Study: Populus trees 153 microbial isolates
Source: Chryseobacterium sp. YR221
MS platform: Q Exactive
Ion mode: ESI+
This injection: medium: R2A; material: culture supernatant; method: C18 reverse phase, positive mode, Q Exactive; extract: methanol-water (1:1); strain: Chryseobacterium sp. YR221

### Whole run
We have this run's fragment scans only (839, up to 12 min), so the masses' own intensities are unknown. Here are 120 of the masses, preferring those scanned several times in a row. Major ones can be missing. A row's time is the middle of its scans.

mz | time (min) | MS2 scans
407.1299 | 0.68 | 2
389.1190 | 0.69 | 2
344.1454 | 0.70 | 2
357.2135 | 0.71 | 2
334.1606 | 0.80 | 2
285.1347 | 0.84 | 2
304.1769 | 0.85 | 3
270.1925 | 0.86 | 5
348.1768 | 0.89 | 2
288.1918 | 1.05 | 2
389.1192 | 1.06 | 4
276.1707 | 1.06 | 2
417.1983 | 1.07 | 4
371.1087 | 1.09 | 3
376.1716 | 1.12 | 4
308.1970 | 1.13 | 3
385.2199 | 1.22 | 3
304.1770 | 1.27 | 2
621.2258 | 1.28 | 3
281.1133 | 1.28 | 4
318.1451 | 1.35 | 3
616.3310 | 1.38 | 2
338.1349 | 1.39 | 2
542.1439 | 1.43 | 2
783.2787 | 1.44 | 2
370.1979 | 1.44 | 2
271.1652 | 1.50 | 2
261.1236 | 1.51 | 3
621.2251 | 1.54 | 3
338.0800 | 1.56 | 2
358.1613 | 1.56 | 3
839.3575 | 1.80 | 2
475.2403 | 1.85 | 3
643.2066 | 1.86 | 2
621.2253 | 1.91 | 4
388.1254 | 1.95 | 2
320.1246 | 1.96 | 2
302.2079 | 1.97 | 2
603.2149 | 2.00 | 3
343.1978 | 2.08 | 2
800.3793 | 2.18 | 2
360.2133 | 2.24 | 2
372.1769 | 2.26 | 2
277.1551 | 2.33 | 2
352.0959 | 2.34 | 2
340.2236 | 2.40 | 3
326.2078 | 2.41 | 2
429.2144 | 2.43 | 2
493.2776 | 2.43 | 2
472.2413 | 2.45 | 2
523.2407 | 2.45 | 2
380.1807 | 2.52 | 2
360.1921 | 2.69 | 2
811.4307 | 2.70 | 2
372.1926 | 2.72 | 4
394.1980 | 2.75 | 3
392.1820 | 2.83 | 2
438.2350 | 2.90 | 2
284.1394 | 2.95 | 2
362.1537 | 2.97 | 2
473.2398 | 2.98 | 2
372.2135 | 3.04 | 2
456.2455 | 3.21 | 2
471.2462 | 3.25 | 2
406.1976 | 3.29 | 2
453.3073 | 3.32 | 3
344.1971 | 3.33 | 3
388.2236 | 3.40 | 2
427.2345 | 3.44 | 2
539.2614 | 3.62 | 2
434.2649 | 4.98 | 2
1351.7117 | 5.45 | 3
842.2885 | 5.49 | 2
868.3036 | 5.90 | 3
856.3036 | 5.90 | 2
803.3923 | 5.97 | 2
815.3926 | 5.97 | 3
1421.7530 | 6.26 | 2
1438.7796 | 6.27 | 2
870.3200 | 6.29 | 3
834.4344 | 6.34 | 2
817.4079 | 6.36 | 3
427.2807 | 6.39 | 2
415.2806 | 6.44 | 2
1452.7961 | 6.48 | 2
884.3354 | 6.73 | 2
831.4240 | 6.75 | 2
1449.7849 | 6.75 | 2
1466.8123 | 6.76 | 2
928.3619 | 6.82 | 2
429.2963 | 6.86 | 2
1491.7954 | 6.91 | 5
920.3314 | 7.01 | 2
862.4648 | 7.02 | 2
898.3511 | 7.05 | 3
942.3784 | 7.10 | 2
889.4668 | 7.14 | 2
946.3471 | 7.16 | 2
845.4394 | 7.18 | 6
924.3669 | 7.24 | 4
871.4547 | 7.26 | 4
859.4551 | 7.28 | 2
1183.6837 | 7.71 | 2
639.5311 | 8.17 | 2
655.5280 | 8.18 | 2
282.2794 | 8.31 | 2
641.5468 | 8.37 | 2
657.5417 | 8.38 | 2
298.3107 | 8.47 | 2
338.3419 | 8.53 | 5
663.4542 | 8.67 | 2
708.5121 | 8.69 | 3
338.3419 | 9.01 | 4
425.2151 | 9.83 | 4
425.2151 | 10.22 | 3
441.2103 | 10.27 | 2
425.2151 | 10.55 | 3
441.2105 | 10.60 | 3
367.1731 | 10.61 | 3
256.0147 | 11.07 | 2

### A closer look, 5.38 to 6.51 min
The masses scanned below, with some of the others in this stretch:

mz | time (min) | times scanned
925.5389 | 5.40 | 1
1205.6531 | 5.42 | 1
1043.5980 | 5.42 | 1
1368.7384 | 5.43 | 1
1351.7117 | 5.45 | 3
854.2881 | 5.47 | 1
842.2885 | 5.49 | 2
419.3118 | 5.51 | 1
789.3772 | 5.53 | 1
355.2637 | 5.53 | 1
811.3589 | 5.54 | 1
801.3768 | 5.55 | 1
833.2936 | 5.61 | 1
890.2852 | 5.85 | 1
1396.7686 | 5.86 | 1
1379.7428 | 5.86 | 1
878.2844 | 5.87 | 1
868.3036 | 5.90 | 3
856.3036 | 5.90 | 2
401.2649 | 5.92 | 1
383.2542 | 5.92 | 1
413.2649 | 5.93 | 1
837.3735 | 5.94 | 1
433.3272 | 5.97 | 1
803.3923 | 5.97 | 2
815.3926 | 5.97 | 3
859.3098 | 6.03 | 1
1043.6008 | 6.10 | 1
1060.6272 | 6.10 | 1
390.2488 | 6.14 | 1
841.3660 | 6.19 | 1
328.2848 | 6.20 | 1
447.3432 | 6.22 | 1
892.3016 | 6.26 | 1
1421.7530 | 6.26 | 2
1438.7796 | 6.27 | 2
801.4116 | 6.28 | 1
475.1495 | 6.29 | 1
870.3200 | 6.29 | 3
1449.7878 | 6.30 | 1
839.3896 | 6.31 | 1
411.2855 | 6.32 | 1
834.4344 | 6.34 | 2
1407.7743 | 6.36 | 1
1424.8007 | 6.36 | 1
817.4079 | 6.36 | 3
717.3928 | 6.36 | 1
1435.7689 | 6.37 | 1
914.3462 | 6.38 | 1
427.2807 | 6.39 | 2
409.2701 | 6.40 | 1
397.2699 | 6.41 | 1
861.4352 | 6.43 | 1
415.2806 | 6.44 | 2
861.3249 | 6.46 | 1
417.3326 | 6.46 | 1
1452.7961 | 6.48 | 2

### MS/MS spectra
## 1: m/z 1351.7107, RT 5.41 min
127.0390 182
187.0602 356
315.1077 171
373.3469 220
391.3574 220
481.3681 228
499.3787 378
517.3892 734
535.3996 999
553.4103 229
Low-mass fragments fit 127.0390 C6H7O3+.

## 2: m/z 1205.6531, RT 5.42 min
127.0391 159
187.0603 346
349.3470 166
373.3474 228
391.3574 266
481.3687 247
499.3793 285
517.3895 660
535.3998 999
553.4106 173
Low-mass fragments fit 127.0391 C6H7O3+.

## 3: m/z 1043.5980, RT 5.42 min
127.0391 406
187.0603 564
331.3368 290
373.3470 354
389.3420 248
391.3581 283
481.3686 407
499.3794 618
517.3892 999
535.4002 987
Low-mass fragments fit 127.0391 C6H7O3+.

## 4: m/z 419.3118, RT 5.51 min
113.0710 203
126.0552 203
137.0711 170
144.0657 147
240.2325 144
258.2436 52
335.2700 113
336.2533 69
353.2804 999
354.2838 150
C21H43N2O6+; most likely C21H42N2O6 as [M+H]+. No structure assigned.
Peaks:
- 113.0710 C5H9N2O+
- 126.0552 C6H8NO2+
- 137.0711 C7H9N2O+
- 144.0657 C6H10NO3+
- 240.2325 C15H30NO+
- 258.2436 C15H32NO2+
- 335.2700 C20H35N2O2+
- 336.2533 C20H34NO3+
- 353.2804 C20H37N2O3+

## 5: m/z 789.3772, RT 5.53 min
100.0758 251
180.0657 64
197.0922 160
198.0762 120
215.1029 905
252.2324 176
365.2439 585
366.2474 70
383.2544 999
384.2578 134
Low-mass fragments fit 100.0758 C5H10NO+.

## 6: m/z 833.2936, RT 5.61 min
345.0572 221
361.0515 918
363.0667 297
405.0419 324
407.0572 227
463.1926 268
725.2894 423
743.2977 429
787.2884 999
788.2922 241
Precursor loses CH2O2 to 787.2884.

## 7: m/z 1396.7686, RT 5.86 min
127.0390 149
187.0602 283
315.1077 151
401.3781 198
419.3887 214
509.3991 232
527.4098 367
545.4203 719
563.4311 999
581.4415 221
Low-mass fragments fit 127.0390 C6H7O3+.

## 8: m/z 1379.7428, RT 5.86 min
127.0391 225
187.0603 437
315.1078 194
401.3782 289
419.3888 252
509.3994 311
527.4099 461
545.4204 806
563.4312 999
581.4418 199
Low-mass fragments fit 127.0391 C6H7O3+.

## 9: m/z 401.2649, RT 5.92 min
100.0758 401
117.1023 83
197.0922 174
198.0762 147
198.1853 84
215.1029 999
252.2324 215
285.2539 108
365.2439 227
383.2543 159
C20H37N2O6+; most likely C20H36N2O6 as [M+H]+. No structure assigned.
Peaks:
- 100.0758 C5H10NO+
- 117.1023 C5H13N2O+
- 197.0922 C9H13N2O3+
- 198.0762 C9H12NO4+
- 198.1853 C12H24NO+
- 215.1029 C9H15N2O4+
- 252.2324 C16H30NO+
- 285.2539 C16H33N2O2+
- 365.2439 C20H33N2O4+ (2 H2O lost)
- 383.2543 C20H35N2O5+ (H2O lost)

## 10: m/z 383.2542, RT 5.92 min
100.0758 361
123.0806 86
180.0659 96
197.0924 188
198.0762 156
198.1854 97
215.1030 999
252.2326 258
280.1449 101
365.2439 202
Appears at about the same time as scan 9, and together they fit one molecule, C20H36N2O6, as [M+H]+ there and [M+H-H2O]+ here. That would make the ion C20H35N2O5+.
Peaks:
- 100.0758 C5H10NO+
- 123.0806 C8H11O+
- 180.0659 C9H10NO3+
- 197.0924 C9H13N2O3+
- 198.0762 C9H12NO4+
- 198.1854 C12H24NO+
- 215.1030 C9H15N2O4+
- 252.2326 C16H30NO+
- 365.2439 C20H33N2O4+ (H2O lost)

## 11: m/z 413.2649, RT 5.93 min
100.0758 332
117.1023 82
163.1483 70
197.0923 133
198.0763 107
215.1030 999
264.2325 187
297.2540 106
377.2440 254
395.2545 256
C21H37N2O6+; most likely C21H36N2O6 as [M+H]+. No structure assigned.
Peaks:
- 100.0758 C5H10NO+
- 117.1023 C5H13N2O+
- 163.1483 C12H19+
- 197.0923 C9H13N2O3+
- 198.0763 C9H12NO4+
- 215.1030 C9H15N2O4+
- 264.2325 C17H30NO+
- 297.2540 C17H33N2O2+
- 377.2440 C21H33N2O4+ (2 H2O lost)
- 395.2545 C21H35N2O5+ (H2O lost)

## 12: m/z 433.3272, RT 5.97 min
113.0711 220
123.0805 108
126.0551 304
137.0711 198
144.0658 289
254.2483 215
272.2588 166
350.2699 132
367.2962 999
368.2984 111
C22H45N2O6+; most likely C22H44N2O6 as [M+H]+. No structure assigned.
Peaks:
- 113.0711 C5H9N2O+
- 123.0805 C8H11O+
- 126.0551 C6H8NO2+
- 137.0711 C7H9N2O+
- 144.0658 C6H10NO3+
- 254.2483 C16H32NO+
- 272.2588 C16H34NO2+
- 350.2699 C21H36NO3+
- 367.2962 C21H39N2O3+

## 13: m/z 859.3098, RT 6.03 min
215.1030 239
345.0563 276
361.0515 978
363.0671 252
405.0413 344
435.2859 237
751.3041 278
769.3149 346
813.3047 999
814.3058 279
Precursor loses CH2O2 to 813.3047.

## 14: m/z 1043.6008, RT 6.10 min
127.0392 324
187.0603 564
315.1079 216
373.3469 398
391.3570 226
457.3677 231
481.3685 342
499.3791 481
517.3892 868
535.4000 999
Low-mass fragments fit 127.0392 C6H7O3+.

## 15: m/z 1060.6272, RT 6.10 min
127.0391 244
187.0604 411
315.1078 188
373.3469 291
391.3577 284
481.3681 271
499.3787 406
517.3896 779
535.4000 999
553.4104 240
Low-mass fragments fit 127.0391 C6H7O3+.

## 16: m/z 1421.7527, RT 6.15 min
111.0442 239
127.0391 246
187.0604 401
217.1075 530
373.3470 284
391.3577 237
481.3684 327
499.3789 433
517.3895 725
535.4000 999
Low-mass fragments fit 127.0391 C6H7O3+, 111.0442 C6H7O2+.

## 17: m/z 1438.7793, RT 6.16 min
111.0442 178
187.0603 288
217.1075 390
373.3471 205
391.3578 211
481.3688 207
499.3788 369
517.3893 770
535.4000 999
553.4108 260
Low-mass fragments fit 111.0442 C6H7O2+.

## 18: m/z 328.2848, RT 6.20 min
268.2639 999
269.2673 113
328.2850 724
Composition C19H38NO3+; not identified further.
Peaks:
- 268.2639 C17H34NO+ (C2H4O2 lost)
- 328.2850 precursor

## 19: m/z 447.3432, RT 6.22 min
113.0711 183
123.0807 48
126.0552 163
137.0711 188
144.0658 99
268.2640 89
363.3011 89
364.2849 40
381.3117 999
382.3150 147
C23H47N2O6+; most likely C23H46N2O6 as [M+H]+. No structure assigned.
Peaks:
- 113.0711 C5H9N2O+
- 123.0807 C8H11O+
- 126.0552 C6H8NO2+
- 137.0711 C7H9N2O+
- 144.0658 C6H10NO3+
- 268.2640 C17H34NO+
- 363.3011 C22H39N2O2+
- 381.3117 C22H41N2O3+

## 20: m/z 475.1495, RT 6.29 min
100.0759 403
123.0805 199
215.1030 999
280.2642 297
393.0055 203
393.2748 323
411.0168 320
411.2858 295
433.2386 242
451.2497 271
Low-mass fragments fit 123.0805 C8H11O+, 100.0759 C5H10NO+.

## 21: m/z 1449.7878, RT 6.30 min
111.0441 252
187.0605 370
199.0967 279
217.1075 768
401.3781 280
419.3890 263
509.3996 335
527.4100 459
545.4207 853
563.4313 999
Tentative composition C71H109N12O20+. This scan alone may not settle the call.
Peaks:
- 111.0441 C6H7O2+
- 187.0605 C8H11O5+
- 199.0967 C10H15O4+
- 217.1075 C10H17O5+
- 401.3781 C28H49O+
- 419.3890 C28H51O2+
- 509.3996 C34H53O3+

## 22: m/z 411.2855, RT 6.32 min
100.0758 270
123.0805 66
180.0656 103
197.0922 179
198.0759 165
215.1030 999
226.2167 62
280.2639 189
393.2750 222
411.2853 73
Tentative composition C22H39N2O5+.
Peaks:
- 100.0758 C5H10NO+
- 123.0805 C8H11O+
- 180.0656 C9H10NO3+
- 197.0922 C9H13N2O3+
- 198.0759 C9H12NO4+
- 215.1030 C9H15N2O4+
- 226.2167 C14H28NO+
- 280.2639 C18H34NO+
- 393.2750 C22H37N2O4+ (H2O lost)
- 411.2853 precursor

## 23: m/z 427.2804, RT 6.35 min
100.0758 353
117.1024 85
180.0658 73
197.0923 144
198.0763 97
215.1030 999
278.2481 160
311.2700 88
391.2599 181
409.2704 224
Tentative composition C22H39N2O6+.
Peaks:
- 100.0758 C5H10NO+
- 117.1024 C5H13N2O+
- 180.0658 C9H10NO3+
- 197.0923 C9H13N2O3+
- 198.0763 C9H12NO4+
- 215.1030 C9H15N2O4+
- 278.2481 C18H32NO+
- 311.2700 C18H35N2O2+
- 391.2599 C22H35N2O4+ (2 H2O lost)
- 409.2704 C22H37N2O5+ (H2O lost)

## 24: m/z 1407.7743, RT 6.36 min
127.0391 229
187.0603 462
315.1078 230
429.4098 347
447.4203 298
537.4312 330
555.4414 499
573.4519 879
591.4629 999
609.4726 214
Low-mass fragments fit 127.0391 C6H7O3+.

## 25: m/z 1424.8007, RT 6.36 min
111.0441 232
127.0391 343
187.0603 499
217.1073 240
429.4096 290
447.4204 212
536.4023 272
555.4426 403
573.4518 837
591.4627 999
Low-mass fragments fit 127.0391 C6H7O3+, 111.0441 C6H7O2+.

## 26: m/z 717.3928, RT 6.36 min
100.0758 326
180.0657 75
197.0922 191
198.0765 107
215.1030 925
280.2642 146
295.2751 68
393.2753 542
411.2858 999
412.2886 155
Formula candidates: C33H57N4O13+ 0.09. Low-mass fragments fit 100.0758 C5H10NO+.

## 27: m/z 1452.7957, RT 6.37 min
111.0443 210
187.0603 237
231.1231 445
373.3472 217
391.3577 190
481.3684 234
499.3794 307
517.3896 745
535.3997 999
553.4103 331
Low-mass fragments fit 111.0443 C6H7O2+.

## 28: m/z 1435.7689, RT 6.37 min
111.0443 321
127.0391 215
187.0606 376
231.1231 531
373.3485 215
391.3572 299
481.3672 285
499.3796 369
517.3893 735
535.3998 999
Low-mass fragments fit 127.0391 C6H7O3+, 111.0443 C6H7O2+.

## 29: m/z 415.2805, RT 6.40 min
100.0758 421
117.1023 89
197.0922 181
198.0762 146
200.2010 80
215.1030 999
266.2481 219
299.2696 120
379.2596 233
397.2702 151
C21H39N2O6+; most likely C21H38N2O6 as [M+H]+. No structure assigned.
Peaks:
- 100.0758 C5H10NO+
- 117.1023 C5H13N2O+
- 197.0922 C9H13N2O3+
- 198.0762 C9H12NO4+
- 200.2010 C12H26NO+
- 215.1030 C9H15N2O4+
- 266.2481 C17H32NO+
- 299.2696 C17H35N2O2+
- 379.2596 C21H35N2O4+ (2 H2O lost)
- 397.2702 C21H37N2O5+ (H2O lost)

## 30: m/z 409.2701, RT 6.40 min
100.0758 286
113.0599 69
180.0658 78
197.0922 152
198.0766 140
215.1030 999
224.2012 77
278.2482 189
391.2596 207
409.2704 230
Tentative composition C22H37N2O5+. This ion alone may not settle the call.
Peaks:
- 100.0758 C5H10NO+
- 113.0599 C6H9O2+
- 180.0658 C9H10NO3+
- 197.0922 C9H13N2O3+
- 198.0766 C9H12NO4+
- 215.1030 C9H15N2O4+
- 224.2012 C14H26NO+
- 278.2482 C18H32NO+
- 391.2596 C22H35N2O4+ (H2O lost)
- 409.2704 precursor

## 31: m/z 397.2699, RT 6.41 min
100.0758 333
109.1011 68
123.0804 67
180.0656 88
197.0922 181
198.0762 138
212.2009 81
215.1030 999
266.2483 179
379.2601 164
Appears at about the same time as scan 29, and together they fit one molecule, C21H38N2O6, as [M+H]+ there and [M+H-H2O]+ here. The ion is then C21H37N2O5+.
Peaks:
- 100.0758 C5H10NO+
- 109.1011 C8H13+
- 123.0804 C8H11O+
- 180.0656 C9H10NO3+
- 197.0922 C9H13N2O3+
- 198.0762 C9H12NO4+
- 212.2009 C13H26NO+
- 215.1030 C9H15N2O4+
- 266.2483 C17H32NO+
- 379.2601 C21H35N2O4+ (H2O lost)

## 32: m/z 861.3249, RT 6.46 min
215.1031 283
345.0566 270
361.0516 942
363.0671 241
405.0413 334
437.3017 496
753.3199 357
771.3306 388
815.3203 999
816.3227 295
Precursor loses CH2O2 to 815.3203.

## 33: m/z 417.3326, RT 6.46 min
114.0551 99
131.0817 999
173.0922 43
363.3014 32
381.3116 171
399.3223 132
C22H45N2O5+; most likely C22H44N2O5 as [M+H]+. No structure assigned. Likely class: Carboxylic acids and derivatives.
Peaks:
- 114.0551 C5H8NO2+
- 131.0817 C5H11N2O2+
- 173.0922 C7H13N2O3+
- 381.3116 C22H41N2O3+ (2 H2O lost)
- 399.3223 C22H43N2O4+ (H2O lost)

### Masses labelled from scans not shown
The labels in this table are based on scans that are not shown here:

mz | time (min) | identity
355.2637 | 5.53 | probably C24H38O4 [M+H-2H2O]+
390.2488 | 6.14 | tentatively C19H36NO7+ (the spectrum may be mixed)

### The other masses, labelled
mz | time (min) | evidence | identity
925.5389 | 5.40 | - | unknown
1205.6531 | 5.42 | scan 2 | unknown
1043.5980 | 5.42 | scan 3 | unknown
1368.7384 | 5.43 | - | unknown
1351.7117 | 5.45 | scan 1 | unknown
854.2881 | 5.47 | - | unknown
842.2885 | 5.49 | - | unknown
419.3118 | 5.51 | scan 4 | probably C21H42N2O6 [M+H]+
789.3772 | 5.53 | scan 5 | unknown
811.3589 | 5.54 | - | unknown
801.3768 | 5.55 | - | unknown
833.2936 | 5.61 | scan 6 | unknown
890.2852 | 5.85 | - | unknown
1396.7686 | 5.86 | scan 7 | unknown
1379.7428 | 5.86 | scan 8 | unknown
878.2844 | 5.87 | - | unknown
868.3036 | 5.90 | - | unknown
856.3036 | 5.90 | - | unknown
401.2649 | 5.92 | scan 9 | probably C20H36N2O6 [M+H]+
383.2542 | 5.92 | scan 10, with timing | probably [M+H-H2O]+ of the molecule that gives 401.2649 (C20H36N2O6)
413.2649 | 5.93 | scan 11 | probably C21H36N2O6 [M+H]+
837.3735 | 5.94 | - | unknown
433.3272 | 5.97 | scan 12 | probably C22H44N2O6 [M+H]+
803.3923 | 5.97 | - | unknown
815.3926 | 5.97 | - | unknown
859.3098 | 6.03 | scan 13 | unknown
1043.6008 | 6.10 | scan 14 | unknown
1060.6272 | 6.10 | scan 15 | unknown
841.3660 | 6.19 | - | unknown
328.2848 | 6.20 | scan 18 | C19H38NO3+
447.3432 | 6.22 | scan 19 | probably C23H46N2O6 [M+H]+
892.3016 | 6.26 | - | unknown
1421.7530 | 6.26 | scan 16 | unknown
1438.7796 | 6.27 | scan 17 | unknown
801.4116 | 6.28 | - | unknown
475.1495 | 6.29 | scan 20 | unknown
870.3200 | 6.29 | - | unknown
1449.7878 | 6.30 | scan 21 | tentatively C71H109N12O20+
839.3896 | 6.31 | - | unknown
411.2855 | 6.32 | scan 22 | tentatively C22H39N2O5+
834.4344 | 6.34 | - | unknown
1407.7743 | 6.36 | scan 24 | unknown
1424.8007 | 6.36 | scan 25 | unknown
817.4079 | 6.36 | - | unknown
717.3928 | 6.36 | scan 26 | unknown
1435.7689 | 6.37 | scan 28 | unknown
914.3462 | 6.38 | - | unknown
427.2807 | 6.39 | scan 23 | tentatively C22H39N2O6+
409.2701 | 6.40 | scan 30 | tentatively C22H37N2O5+
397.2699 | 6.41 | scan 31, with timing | probably [M+H-H2O]+ of the molecule that gives 415.2806 (C21H38N2O6)
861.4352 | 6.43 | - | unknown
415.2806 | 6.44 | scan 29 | probably C21H38N2O6 [M+H]+
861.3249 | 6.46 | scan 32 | unknown
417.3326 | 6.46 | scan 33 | probably C22H44N2O5 [M+H]+
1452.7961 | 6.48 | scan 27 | unknown

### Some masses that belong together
- At 5.92 min, 2 masses probably come from one molecule, C20H36N2O6: 401.2649 [M+H]+ and 383.2542 [M+H-H2O]+.
- At 6.44 min, 2 masses probably come from one molecule, C21H38N2O6: 415.2806 [M+H]+ and 397.2699 [M+H-H2O]+.